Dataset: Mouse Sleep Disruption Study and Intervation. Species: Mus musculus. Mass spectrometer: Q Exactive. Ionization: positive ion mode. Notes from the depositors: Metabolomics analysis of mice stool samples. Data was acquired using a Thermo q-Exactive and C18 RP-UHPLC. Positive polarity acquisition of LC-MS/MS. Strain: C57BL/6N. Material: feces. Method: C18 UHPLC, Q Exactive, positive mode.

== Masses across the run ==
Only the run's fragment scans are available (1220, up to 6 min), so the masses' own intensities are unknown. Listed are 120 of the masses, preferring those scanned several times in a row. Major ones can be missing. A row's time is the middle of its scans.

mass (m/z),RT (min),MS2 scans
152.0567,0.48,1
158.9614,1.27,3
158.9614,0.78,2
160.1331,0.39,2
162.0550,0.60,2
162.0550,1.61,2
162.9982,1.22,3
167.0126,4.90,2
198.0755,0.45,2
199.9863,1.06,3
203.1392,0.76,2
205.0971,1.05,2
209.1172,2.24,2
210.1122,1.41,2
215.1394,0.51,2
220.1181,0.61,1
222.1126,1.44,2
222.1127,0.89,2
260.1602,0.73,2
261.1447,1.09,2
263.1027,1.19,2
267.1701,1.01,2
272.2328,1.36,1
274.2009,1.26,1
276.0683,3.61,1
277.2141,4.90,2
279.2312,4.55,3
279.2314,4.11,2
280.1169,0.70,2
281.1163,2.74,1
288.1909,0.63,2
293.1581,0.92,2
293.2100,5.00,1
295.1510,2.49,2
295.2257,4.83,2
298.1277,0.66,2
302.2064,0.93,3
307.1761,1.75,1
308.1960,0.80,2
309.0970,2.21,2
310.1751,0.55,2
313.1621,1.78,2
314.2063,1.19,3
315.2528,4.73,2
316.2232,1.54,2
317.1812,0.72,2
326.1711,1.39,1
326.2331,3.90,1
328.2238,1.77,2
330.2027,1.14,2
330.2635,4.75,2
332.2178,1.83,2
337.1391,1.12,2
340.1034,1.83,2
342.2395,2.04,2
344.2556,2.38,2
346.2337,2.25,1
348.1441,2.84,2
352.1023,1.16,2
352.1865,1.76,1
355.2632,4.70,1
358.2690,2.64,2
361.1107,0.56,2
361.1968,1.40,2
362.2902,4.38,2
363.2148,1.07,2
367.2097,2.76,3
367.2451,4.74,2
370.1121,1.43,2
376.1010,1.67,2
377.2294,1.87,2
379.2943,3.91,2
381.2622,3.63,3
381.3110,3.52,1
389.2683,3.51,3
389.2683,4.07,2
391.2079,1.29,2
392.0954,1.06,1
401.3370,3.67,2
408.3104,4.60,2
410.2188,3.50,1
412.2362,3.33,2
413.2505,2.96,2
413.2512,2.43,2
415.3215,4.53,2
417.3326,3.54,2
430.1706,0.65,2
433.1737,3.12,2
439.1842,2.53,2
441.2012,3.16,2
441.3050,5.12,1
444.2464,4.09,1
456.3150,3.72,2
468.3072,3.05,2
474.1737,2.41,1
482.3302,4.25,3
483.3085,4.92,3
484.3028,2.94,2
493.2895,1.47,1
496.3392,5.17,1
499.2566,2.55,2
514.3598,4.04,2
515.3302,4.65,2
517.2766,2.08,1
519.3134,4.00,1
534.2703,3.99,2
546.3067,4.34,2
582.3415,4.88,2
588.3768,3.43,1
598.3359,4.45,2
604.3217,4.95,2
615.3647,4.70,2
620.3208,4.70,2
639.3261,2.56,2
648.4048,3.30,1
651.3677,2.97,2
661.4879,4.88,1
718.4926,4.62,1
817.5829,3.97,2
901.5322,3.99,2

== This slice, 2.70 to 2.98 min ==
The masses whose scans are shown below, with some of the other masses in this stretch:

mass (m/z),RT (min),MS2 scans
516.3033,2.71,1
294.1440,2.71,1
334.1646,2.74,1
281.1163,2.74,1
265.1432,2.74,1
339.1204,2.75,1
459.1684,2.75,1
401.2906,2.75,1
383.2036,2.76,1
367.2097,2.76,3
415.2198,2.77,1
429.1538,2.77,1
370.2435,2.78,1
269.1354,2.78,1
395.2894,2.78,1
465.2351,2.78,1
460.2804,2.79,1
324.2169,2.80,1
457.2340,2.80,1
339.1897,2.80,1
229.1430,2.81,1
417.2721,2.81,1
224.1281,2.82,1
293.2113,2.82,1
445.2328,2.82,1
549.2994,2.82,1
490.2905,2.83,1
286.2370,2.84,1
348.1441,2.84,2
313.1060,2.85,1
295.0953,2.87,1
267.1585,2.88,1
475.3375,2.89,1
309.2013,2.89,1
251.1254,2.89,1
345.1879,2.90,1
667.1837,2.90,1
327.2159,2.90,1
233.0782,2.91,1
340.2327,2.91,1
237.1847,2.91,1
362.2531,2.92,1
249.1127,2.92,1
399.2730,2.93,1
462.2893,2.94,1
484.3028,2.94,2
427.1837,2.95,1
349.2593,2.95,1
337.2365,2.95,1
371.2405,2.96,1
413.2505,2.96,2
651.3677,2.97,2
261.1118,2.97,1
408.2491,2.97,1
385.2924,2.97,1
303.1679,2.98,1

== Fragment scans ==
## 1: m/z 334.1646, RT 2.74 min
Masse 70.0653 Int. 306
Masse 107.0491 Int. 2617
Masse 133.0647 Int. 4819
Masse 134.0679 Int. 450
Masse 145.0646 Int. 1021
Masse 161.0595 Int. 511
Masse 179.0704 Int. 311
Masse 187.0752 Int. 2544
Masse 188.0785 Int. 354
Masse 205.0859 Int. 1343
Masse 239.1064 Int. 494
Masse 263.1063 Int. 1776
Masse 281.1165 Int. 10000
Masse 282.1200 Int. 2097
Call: C18H24NO5+; most likely C18H20O5 as [M+NH4]+. No structure assigned. Confidence 0.97.
Fragment ions:
- m/z 107.0491 C7H7O+
- m/z 133.0647 C9H9O+
- m/z 145.0646 C10H9O+ (loss of C8H15NO4)
- m/z 161.0595 C10H9O2+ (loss of C8H15NO3)
- m/z 187.0752 C12H11O2+ (loss of C6H13NO3)
- m/z 205.0859 C12H13O3+ (loss of C6H11NO2)
- m/z 239.1064 C16H15O2+
- m/z 263.1063 C18H15O2+
- m/z 281.1165 C18H17O3+ (loss of 2 H2O + NH3)

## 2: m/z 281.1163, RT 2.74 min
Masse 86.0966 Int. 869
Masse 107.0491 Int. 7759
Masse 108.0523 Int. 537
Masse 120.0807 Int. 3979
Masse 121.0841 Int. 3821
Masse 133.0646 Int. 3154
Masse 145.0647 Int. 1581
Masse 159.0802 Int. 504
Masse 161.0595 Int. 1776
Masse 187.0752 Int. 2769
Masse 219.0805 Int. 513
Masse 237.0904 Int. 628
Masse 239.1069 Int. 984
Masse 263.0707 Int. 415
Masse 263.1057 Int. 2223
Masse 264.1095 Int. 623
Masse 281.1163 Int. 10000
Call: Elutes with scan 1, and the two masses fit one molecule, C18H20O5, as [M+NH4]+ there and [M+H-2H2O]+ here. Without that clue: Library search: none. No formula scored well. Mass differences fit H2O to 263.1057, C2H2O to 239.1069. Low-mass fragments fit 120.0807 C8H10N+, 86.0966 C5H12N+.

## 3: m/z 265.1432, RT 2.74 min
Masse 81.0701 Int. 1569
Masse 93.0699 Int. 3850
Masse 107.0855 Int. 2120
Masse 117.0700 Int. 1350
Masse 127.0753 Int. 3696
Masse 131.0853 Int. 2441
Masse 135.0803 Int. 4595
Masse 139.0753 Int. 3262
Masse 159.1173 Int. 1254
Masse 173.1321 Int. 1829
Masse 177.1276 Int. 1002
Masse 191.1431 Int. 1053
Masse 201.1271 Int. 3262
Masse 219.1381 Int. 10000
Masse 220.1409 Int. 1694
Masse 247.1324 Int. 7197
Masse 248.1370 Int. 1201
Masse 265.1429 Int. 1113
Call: C15H21O4+; most likely C15H20O4 as [M+H]+. No structure assigned. Confidence 0.89.
Fragment ions:
- m/z 81.0701 C6H9+ (loss of C9H12O4)
- m/z 93.0699 C7H9+ (loss of C8H12O4)
- m/z 107.0855 C8H11+ (loss of C7H10O4)
- m/z 117.0700 C9H9+ (loss of C6H12O4)
- m/z 127.0753 C7H11O2+ (loss of C8H10O2)
- m/z 131.0853 C10H11+ (loss of C5H10O4)
- m/z 135.0803 C9H11O+ (loss of C6H10O3)
- m/z 139.0753 C8H11O2+ (loss of C7H10O2)
- m/z 159.1173 C12H15+ (loss of C3H6O4)
- m/z 173.1321 C13H17+ (loss of C2H4O4)
- m/z 177.1276 C12H17O+ (loss of C3H4O3)
- m/z 191.1431 C13H19O+ (loss of C2H2O3)
- m/z 201.1271 C14H17O+ (loss of CH2O2 + H2O)
- m/z 219.1381 C14H19O2+ (loss of CH2O2)
- m/z 247.1324 C15H19O3+ (loss of H2O)
- m/z 265.1429 C15H21O4+ precursor

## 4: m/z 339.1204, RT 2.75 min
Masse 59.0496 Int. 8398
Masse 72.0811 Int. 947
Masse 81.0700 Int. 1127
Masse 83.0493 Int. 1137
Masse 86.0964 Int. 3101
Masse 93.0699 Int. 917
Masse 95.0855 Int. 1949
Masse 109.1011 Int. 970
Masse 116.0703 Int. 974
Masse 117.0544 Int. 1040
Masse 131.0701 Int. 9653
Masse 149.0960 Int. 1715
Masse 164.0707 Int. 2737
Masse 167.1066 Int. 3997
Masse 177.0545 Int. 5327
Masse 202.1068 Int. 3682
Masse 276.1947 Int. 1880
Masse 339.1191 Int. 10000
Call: Appears at about the same time as scan 1, and together they fit one molecule, C18H20O5, as [M+NH4]+ there and [M+Na]+ here. From this scan alone: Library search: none. No formula scored well. Low-mass fragments fit 117.0544 C5H9O3+, 116.0703 C5H10NO2+, 109.1011 C8H13+, 95.0855 C7H11+, 93.0699 C7H9+, 86.0964 C5H12N+, 81.0700 C6H9+, 72.0811 C4H10N+, 59.0496 C3H7O+.

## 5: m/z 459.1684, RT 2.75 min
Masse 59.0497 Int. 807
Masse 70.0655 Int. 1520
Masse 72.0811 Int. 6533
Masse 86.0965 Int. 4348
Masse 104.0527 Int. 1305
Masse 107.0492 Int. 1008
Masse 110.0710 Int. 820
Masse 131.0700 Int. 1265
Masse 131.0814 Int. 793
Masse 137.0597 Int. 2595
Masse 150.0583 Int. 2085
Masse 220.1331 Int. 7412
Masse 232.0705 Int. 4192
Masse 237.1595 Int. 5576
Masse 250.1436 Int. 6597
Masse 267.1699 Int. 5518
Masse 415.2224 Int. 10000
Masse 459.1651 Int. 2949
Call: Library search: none. No formula scored well. Low-mass fragments fit 86.0965 C5H12N+, 72.0811 C4H10N+, 70.0655 C4H8N+, 59.0497 C3H7O+.

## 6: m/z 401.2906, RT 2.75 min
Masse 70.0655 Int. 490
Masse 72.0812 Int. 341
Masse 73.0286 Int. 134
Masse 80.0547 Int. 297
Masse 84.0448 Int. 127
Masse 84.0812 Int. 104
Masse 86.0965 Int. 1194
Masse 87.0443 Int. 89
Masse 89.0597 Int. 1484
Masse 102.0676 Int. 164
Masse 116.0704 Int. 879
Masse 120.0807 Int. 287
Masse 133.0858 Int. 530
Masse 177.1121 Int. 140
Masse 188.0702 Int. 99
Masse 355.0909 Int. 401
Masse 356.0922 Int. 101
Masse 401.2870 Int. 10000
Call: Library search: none. No formula scored well. Low-mass fragments fit 120.0807 C8H10N+, 116.0704 C5H10NO2+, 89.0597 C4H9O2+, 87.0443 C4H7O2+, 86.0965 C5H12N+, 84.0812 C5H10N+, 84.0448 C4H6NO+, 73.0286 C3H5O2+, 72.0812 C4H10N+, 70.0655 C4H8N+.

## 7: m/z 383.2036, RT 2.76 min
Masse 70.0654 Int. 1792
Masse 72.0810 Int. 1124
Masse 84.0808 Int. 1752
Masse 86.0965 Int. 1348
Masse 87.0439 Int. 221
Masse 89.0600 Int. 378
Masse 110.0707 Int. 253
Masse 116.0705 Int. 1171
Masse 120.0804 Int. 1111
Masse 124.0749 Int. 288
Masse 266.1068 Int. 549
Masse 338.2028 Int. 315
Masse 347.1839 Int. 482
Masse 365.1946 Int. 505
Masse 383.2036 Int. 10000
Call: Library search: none. Formula candidates: C16H27N6O5+ 0.24; C14H32N4O6P+ 0.22. Mass differences fit H2O to 365.1946, 2 H2O to 347.1839. Low-mass fragments fit 120.0804 C8H10N+, 116.0705 C5H10NO2+, 110.0707 C5H8N3+, 89.0600 C4H9O2+, 87.0439 C4H7O2+, 86.0965 C5H12N+, 84.0808 C5H10N+, 72.0810 C4H10N+, 70.0654 C4H8N+.

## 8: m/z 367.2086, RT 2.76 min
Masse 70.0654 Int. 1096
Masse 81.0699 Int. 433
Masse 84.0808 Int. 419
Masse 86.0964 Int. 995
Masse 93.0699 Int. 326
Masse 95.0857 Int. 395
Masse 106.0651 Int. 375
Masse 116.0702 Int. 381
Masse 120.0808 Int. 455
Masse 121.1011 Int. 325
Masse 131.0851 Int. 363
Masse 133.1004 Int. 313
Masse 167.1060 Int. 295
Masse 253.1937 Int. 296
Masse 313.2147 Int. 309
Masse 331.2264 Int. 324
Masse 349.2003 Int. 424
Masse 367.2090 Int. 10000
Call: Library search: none. No formula scored well. Low-mass fragments fit 131.0851 C10H11+, 121.1011 C9H13+, 120.0808 C8H10N+, 116.0702 C5H10NO2+, 106.0651 C7H8N+, 95.0857 C7H11+, 93.0699 C7H9+, 86.0964 C5H12N+, 84.0808 C5H10N+, 81.0699 C6H9+, 70.0654 C4H8N+.

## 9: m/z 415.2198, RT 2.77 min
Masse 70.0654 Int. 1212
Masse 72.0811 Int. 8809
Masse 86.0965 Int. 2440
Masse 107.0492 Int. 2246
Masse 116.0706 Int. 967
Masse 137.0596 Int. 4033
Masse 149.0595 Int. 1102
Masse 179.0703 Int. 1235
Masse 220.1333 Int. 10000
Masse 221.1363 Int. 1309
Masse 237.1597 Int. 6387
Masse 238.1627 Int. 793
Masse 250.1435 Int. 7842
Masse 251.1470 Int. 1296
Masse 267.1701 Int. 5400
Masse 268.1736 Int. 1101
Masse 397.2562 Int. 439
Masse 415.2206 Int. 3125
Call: C23H31N2O5+; most likely C23H30N2O5 as [M+H]+. No structure assigned. Confidence 1.00.
Candidates for C23H30N2O5 [M+H]+, with the chance of each:
- COc1cc(CCC(=O)NCCCCNC(=O)CCc2ccc(O)cc2)ccc1O (in silico) 21%
- other 79%
Fragment ions:
- m/z 70.0654 C4H8N+
- m/z 72.0811 C4H10N+
- m/z 86.0965 C5H12N+
- m/z 107.0492 C7H7O+
- m/z 116.0706 C5H10NO2+
- m/z 137.0596 C8H9O2+
- m/z 149.0595 C9H9O2+
- m/z 179.0703 C10H11O3+
- m/z 220.1333 C13H18NO2+ (loss of C10H13NO3)
- m/z 237.1597 C13H21N2O2+ (loss of C10H10O3)
- m/z 250.1435 C14H20NO3+ (loss of C9H11NO2)
- m/z 267.1701 C14H23N2O3+ (loss of C9H8O2)
- m/z 415.2206 C23H31N2O5+ precursor

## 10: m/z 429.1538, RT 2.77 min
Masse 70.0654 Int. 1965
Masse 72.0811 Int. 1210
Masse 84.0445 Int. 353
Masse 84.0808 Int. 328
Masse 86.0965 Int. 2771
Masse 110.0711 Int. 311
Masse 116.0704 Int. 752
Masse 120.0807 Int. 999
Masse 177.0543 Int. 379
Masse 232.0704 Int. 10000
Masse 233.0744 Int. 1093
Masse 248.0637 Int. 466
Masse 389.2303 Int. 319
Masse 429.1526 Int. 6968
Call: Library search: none. No formula scored well. Low-mass fragments fit 120.0807 C8H10N+, 116.0704 C5H10NO2+, 86.0965 C5H12N+, 72.0811 C4H10N+, 70.0654 C4H8N+.

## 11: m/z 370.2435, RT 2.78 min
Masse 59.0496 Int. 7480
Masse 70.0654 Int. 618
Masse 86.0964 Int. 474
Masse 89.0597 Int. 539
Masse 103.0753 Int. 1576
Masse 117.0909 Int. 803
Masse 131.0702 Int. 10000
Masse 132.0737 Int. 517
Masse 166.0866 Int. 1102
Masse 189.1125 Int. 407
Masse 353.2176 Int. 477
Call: C16H36NO8+; most likely C16H32O8 as [M+NH4]+. No structure assigned. Confidence 0.97.
Fragment ions:
- m/z 59.0496 C3H7O+
- m/z 89.0597 C4H9O2+
- m/z 103.0753 C5H11O2+
- m/z 117.0909 C6H13O2+
- m/z 131.0702 C6H11O3+
- m/z 166.0866 C9H12NO2+
- m/z 189.1125 C9H17O4+
- m/z 353.2176 C16H33O8+ (loss of NH3)

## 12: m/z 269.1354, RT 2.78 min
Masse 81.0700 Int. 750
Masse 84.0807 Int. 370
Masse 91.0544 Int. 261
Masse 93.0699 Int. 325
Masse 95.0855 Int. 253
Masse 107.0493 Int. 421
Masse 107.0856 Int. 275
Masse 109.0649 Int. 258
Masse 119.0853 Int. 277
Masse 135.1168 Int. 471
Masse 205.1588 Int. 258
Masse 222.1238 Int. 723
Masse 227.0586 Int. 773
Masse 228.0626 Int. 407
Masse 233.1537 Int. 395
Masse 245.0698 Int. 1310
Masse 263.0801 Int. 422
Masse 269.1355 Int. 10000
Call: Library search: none. No formula scored well. Low-mass fragments fit 119.0853 C9H11+, 107.0856 C8H11+, 95.0855 C7H11+, 93.0699 C7H9+, 91.0544 C7H7+, 84.0807 C5H10N+, 81.0700 C6H9+.

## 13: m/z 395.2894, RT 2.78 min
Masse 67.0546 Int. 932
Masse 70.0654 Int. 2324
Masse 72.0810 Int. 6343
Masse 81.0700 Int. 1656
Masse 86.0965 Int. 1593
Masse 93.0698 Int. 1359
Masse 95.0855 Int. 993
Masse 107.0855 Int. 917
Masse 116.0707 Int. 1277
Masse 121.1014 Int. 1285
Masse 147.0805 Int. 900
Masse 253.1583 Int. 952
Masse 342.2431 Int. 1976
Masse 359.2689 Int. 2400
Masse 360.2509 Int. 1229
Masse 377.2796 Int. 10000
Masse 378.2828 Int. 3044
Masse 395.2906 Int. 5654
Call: C22H39N2O4+; most likely C22H38N2O4 as [M+H]+. No structure assigned. Confidence 0.90.
Fragment ions:
- m/z 67.0546 C5H7+
- m/z 70.0654 C4H8N+
- m/z 72.0810 C4H10N+
- m/z 81.0700 C6H9+
- m/z 86.0965 C5H12N+
- m/z 93.0698 C7H9+
- m/z 95.0855 C7H11+
- m/z 107.0855 C8H11+
- m/z 116.0707 C5H10NO2+
- m/z 121.1014 C9H13+
- m/z 147.0805 C10H11O+
- m/z 342.2431 C22H32NO2+ (loss of 2 H2O + NH3)
- m/z 359.2689 C22H35N2O2+ (loss of 2 H2O)
- m/z 360.2509 C22H34NO3+ (loss of H2O + NH3)
- m/z 377.2796 C22H37N2O3+ (loss of H2O)
- m/z 395.2906 C22H39N2O4+ precursor

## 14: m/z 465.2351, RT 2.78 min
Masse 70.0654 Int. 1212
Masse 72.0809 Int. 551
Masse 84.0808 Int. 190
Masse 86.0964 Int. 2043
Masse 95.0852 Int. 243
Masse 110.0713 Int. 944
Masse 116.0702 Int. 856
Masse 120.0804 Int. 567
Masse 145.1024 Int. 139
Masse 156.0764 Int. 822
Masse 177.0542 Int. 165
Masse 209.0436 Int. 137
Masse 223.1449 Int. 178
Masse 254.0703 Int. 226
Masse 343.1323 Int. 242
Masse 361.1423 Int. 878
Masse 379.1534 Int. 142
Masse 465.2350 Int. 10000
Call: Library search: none. No formula scored well. Low-mass fragments fit 120.0804 C8H10N+, 116.0702 C5H10NO2+, 95.0852 C7H11+, 86.0964 C5H12N+, 84.0808 C5H10N+, 72.0809 C4H10N+, 70.0654 C4H8N+.

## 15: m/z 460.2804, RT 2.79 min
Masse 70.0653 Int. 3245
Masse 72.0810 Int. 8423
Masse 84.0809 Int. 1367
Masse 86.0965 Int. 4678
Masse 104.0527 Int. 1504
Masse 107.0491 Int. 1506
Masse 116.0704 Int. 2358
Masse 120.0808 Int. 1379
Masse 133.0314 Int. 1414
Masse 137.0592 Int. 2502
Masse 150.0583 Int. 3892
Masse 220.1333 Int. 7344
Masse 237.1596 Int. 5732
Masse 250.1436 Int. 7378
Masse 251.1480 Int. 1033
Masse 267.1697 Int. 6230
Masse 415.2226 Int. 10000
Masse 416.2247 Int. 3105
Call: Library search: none. Formula candidates: C25H38N3O5+ 0.17. Mass differences fit C2H7N to 415.2226. Low-mass fragments fit 120.0808 C8H10N+, 116.0704 C5H10NO2+, 86.0965 C5H12N+, 84.0809 C5H10N+, 72.0810 C4H10N+, 70.0653 C4H8N+.

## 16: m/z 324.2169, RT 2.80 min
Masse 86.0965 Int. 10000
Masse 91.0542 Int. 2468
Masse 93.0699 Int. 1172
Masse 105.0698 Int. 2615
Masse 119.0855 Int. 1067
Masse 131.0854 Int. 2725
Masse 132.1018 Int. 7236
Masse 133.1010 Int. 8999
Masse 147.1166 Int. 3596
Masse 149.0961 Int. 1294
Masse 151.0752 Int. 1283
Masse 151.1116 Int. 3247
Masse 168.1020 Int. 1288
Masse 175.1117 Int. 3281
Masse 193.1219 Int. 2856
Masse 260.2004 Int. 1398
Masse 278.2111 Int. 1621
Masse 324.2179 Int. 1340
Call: [M+H]+ of C18H29NO4: JA-L-Ile, CCC=CCC1C(=O)CCC1CC(=O)NC(C(=O)O)C(C)CC, or an isomer much like it. Confidence 0.92.
Fragment ions:
- m/z 86.0965 C5H12N+
- m/z 91.0542 C7H7+
- m/z 93.0699 C7H9+
- m/z 105.0698 C8H9+
- m/z 119.0855 C9H11+
- m/z 131.0854 C10H11+ (loss of C8H19NO4)
- m/z 132.1018 C6H14NO2+ (loss of C12H16O2)
- m/z 133.1010 C10H13+ (loss of C8H17NO4)
- m/z 147.1166 C11H15+ (loss of C7H15NO4)
- m/z 149.0961 C10H13O+ (loss of C8H17NO3)
- m/z 151.0752 C9H11O2+ (loss of C9H19NO2)
- m/z 151.1116 C10H15O+ (loss of C8H15NO3)
- m/z 168.1020 C9H14NO2+ (loss of C9H16O2)
- m/z 175.1117 C12H15O+ (loss of C6H15NO3)
- m/z 193.1219 C12H17O2+ (loss of C6H13NO2)
- m/z 260.2004 C17H26NO+ (loss of CH2O2 + H2O)
- m/z 278.2111 C17H28NO2+ (loss of CH2O2)
- m/z 324.2179 C18H30NO4+ precursor

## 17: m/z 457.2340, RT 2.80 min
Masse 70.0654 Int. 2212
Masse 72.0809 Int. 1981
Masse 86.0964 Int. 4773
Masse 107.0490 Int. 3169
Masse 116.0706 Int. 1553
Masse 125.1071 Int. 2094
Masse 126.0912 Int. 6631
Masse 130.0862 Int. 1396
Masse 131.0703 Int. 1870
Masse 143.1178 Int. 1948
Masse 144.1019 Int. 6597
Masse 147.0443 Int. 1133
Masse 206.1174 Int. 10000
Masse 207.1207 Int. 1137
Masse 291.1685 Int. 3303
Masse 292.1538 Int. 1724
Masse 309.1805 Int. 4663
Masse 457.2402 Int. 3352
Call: Tentative composition C25H33N2O6+. Confidence 0.50.
Candidates for C25H32N2O6 [M+H]+, with the chance of each:
- O=C(O)CCCN(CCCNC(=O)CCc1ccc(O)cc1)C(=O)CCc1ccc(O)cc1 (in silico) 12%
- other 88%
Fragment ions:
- m/z 70.0654 C4H8N+
- m/z 72.0809 C4H10N+
- m/z 86.0964 C5H12N+
- m/z 107.0490 C7H7O+
- m/z 116.0706 C5H10NO2+
- m/z 125.1071 C7H13N2+
- m/z 126.0912 C7H12NO+
- m/z 130.0862 C6H12NO2+
- m/z 131.0703 C6H11O3+
- m/z 143.1178 C7H15N2O+
- m/z 144.1019 C7H14NO2+
- m/z 147.0443 C9H7O2+
- m/z 206.1174 C12H16NO2+
- m/z 291.1685 C16H23N2O3+ (loss of C9H10O3)
- m/z 292.1538 C16H22NO4+ (loss of C9H11NO2)
- m/z 309.1805 C16H25N2O4+ (loss of C9H8O2)

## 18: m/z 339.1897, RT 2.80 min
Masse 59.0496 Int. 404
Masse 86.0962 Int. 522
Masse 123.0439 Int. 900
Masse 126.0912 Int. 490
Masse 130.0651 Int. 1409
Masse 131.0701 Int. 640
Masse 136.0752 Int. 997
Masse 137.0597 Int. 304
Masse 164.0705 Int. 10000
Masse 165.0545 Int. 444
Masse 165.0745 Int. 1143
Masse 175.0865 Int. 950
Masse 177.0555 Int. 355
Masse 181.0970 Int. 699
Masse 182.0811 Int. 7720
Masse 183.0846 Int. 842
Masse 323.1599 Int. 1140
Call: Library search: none. Formula candidates: C17H27N2O5+ 0.13. Low-mass fragments fit 130.0651 C9H8N+, 86.0962 C5H12N+.

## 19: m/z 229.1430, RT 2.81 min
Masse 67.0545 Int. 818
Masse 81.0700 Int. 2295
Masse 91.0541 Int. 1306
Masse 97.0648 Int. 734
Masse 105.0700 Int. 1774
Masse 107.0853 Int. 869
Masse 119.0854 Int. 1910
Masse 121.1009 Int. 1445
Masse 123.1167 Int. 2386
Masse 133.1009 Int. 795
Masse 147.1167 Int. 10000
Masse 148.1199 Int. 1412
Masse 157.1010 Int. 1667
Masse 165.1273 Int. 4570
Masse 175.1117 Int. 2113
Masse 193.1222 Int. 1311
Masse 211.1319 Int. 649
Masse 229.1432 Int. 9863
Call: Level 3: C12H20O4 | [M+H]+ | FA 12:2;O2 or isomer.
Fragment ions:
- m/z 67.0545 C5H7+ (loss of C7H14O4)
- m/z 81.0700 C6H9+ (loss of C6H12O4)
- m/z 91.0541 C7H7+
- m/z 97.0648 C6H9O+ (loss of C6H12O3)
- m/z 105.0700 C8H9+
- m/z 107.0853 C8H11+ (loss of C4H10O4)
- m/z 119.0854 C9H11+
- m/z 121.1009 C9H13+ (loss of C3H8O4)
- m/z 123.1167 C9H15+ (loss of C3H6O4)
- m/z 133.1009 C10H13+
- m/z 147.1167 C11H15+
- m/z 157.1010 C12H13+
- m/z 165.1273 C11H17O+ (loss of CH2O2 + H2O)
- m/z 175.1117 C12H15O+ (loss of 3 H2O)
- m/z 193.1222 C12H17O2+ (loss of 2 H2O)
- m/z 229.1432 C12H21O4+ precursor

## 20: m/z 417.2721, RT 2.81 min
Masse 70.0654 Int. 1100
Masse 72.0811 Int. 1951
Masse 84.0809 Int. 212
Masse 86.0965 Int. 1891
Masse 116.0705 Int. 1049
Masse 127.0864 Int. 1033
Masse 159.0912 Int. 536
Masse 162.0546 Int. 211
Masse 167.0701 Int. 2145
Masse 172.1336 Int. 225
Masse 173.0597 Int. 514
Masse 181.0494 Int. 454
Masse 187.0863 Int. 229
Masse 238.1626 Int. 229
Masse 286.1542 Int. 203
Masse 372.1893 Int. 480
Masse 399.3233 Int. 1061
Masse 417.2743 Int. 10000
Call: Elutes with scan 13, and the two masses fit one molecule, C22H38N2O4, as [M+H]+ there and [M+Na]+ here. So this ion is probably C22H38N2NaO4+.
Fragment ions:
- m/z 70.0654 C4H8N+
- m/z 72.0811 C4H10N+
- m/z 84.0809 C5H10N+
- m/z 86.0965 C5H12N+
- m/z 116.0705 C5H10NO2+
- m/z 127.0864 C6H11N2O+
- m/z 159.0912 C10H11N2+
- m/z 162.0546 C9H8NO2+
- m/z 167.0701 C9H11O3+
- m/z 172.1336 C9H18NO2+
- m/z 173.0597 C11H9O2+
- m/z 181.0494 C9H9O4+
- m/z 187.0863 C11H11N2O+
- m/z 417.2743 C22H38N2NaO4+ precursor

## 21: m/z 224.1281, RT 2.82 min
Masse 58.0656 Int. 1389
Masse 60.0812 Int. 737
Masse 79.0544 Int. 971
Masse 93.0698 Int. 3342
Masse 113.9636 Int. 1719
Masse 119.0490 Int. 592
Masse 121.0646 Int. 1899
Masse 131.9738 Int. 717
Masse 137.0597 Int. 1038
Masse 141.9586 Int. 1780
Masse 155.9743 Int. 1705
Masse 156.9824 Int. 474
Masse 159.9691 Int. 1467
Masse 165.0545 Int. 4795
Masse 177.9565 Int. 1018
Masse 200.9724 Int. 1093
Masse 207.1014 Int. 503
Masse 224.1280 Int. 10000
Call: The ion is C12H18NO3+. Confidence 1.00.
Fragment ions:
- m/z 58.0656 C3H8N+ (loss of C9H10O3)
- m/z 60.0812 C3H10N+ (loss of C9H8O3)
- m/z 79.0544 C6H7+ (loss of C6H11NO3)
- m/z 93.0698 C7H9+ (loss of C5H9NO3)
- m/z 119.0490 C8H7O+ (loss of C4H11NO2)
- m/z 121.0646 C8H9O+ (loss of C4H9NO2)
- m/z 137.0597 C8H9O2+ (loss of C4H9NO)
- m/z 165.0545 C9H9O3+ (loss of C3H9N)
- m/z 207.1014 C12H15O3+ (loss of NH3)
- m/z 224.1280 C12H18NO3+ precursor

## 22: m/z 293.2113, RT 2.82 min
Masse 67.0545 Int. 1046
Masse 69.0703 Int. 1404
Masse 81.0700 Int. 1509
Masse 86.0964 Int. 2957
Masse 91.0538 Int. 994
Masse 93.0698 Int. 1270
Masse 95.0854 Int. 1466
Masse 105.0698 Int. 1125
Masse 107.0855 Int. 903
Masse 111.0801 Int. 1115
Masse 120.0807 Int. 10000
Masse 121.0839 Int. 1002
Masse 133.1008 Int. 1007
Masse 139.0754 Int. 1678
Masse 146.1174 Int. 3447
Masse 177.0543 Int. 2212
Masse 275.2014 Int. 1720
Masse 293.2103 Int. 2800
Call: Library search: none. No formula scored well. Mass differences fit H2O to 275.2014. Low-mass fragments fit 133.1008 C10H13+, 107.0855 C8H11+, 105.0698 C8H9+, 95.0854 C7H11+, 93.0698 C7H9+, 91.0538 C7H7+, 86.0964 C5H12N+, 81.0700 C6H9+, 69.0703 C5H9+, 67.0545 C5H7+.

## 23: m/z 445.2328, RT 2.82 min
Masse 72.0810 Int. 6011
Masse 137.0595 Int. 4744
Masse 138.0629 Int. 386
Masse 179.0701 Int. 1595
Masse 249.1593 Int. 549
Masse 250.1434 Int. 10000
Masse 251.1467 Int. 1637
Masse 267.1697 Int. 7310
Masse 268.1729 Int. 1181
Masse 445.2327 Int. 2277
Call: [M+H]+ of C24H32N2O6; best candidate, uncertain: JBIR-94, COc1cc(CCC(=O)NCCCCNC(=O)CCc2ccc(O)c(OC)c2)ccc1O. Confidence 0.70.
Candidates for C24H32N2O6 [M+H]+, with the chance of each:
- JBIR-94, COc1cc(CCC(=O)NCCCCNC(=O)CCc2ccc(O)c(OC)c2)ccc1O 70%
- other 30%
Fragment ions:
- m/z 72.0810 C4H10N+
- m/z 137.0595 C8H9O2+
- m/z 179.0701 C10H11O3+
- m/z 249.1593 C14H21N2O2+ (loss of C10H12O4)
- m/z 250.1434 C14H20NO3+ (loss of C10H13NO3)
- m/z 267.1697 C14H23N2O3+ (loss of C10H10O3)
- m/z 445.2327 C24H33N2O6+ precursor

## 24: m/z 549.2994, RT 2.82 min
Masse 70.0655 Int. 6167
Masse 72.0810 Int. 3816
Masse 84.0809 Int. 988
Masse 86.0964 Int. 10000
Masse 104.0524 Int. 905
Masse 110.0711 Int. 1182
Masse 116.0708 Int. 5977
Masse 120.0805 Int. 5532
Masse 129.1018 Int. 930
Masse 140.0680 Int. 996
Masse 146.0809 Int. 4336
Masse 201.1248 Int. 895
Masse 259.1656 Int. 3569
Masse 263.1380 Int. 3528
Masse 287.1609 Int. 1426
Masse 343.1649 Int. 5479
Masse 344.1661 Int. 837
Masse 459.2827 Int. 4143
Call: Tentative composition C26H41N6O7+. This ion alone may not settle the call. Confidence 0.54.
Fragment ions:
- m/z 70.0655 C4H8N+
- m/z 72.0810 C4H10N+
- m/z 84.0809 C5H10N+
- m/z 86.0964 C5H12N+
- m/z 110.0711 C5H8N3+
- m/z 116.0708 C5H10NO2+
- m/z 120.0805 C8H10N+
- m/z 129.1018 C6H13N2O+
- m/z 146.0809 C6H12NO3+
- m/z 263.1380 C14H19N2O3+
- m/z 343.1649 C19H23N2O4+

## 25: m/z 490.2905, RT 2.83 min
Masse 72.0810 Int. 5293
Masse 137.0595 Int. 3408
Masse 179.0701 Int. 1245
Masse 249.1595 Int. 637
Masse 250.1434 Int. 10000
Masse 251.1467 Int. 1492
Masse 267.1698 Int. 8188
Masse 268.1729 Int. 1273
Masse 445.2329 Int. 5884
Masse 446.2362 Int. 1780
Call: Tentative composition C26H40N3O6+. Confidence 0.55.
Fragment ions:
- m/z 72.0810 C4H10N+
- m/z 137.0595 C8H9O2+
- m/z 179.0701 C10H11O3+
- m/z 249.1595 C14H21N2O2+
- m/z 250.1434 C14H20NO3+
- m/z 267.1698 C14H23N2O3+
- m/z 445.2329 C24H33N2O6+ (loss of C2H7N)

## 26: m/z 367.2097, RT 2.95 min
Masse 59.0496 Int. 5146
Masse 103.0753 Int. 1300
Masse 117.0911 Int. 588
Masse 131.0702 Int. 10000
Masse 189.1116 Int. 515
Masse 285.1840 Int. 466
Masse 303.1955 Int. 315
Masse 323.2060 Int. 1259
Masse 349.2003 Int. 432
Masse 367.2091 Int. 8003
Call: C18H32NaO6+; most likely C18H32O6 as [M+Na]+. No structure assigned. This ion alone may not settle the call. Confidence 0.90.
Fragment ions:
- m/z 59.0496 C3H7O+
- m/z 103.0753 C5H11O2+
- m/z 117.0911 C6H13O2+
- m/z 131.0702 C6H11O3+
- m/z 189.1116 C9H17O4+ (loss of C9H15NaO2)
- m/z 349.2003 C18H30NaO5+ (loss of H2O)
- m/z 367.2091 C18H32NaO6+ precursor

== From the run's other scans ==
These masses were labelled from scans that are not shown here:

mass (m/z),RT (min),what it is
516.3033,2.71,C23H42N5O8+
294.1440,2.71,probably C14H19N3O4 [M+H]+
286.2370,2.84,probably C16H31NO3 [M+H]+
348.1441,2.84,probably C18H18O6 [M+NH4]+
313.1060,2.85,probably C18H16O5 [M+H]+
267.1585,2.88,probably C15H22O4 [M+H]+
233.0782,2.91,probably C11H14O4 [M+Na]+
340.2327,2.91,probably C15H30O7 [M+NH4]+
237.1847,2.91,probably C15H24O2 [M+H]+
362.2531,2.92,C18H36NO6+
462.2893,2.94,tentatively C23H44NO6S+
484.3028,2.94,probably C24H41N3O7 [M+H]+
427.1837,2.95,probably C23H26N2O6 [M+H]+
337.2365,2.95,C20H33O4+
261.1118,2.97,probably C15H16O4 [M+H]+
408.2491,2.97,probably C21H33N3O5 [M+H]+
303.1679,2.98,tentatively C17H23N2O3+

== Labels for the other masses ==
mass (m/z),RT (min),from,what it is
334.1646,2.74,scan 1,probably C18H20O5 [M+NH4]+
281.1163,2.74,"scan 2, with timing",probably [M+H-2H2O]+ of the molecule that gives 334.1646 (C18H20O5)
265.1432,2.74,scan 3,probably C15H20O4 [M+H]+
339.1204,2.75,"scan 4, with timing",probably [M+Na]+ of the molecule that gives 334.1646 (C18H20O5)
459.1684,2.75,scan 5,unknown
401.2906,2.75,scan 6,unknown
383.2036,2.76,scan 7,unknown
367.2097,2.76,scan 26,probably C18H32O6 [M+Na]+
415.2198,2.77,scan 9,probably C23H30N2O5 [M+H]+
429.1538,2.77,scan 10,unknown
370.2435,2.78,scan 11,probably C16H32O8 [M+NH4]+
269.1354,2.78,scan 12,unknown
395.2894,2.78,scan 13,probably C22H38N2O4 [M+H]+
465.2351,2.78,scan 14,unknown
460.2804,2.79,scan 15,unknown
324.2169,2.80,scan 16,"JA-L-Ile or an isomer, C18H29NO4 [M+H]+"
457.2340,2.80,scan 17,tentatively C25H33N2O6+
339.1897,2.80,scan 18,unknown
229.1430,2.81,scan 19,"tentatively FA 12:2;O2 or an isomer, C12H20O4 [M+H]+"
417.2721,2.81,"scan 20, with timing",probably [M+Na]+ of the molecule that gives 395.2894 (C22H38N2O4)
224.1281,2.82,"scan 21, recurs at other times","C12H18NO3+ (perhaps background, or a peak's tail)"
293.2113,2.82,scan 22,unknown
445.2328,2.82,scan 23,"tentatively JBIR-94, C24H32N2O6 [M+H]+"
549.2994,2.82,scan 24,tentatively C26H41N6O7+
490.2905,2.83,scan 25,tentatively C26H40N3O6+
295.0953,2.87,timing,probably [M+H-H2O]+ of the molecule that gives 313.1060 (C18H16O5)
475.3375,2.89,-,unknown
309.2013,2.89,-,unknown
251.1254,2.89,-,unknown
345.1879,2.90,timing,probably [M+Na]+ of the molecule that gives 340.2327 (C15H30O7)
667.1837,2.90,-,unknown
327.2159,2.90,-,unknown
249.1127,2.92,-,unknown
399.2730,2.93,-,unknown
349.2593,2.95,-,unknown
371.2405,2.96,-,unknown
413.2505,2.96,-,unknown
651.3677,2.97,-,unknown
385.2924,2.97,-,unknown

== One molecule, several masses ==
- At 2.74 min, 3 masses probably come from one molecule, C18H20O5: 334.1646 [M+NH4]+, 339.1204 [M+Na]+ and 281.1163 [M+H-2H2O]+.
- At 2.78 min, 2 masses probably come from one molecule, C22H38N2O4: 395.2894 [M+H]+ and 417.2721 [M+Na]+.
- At 2.85 min, 2 masses probably come from one molecule, C18H16O5: 313.1060 [M+H]+ and 295.0953 [M+H-H2O]+.
- At 2.91 min, 2 masses probably come from one molecule, C15H30O7: 340.2327 [M+NH4]+ and 345.1879 [M+Na]+.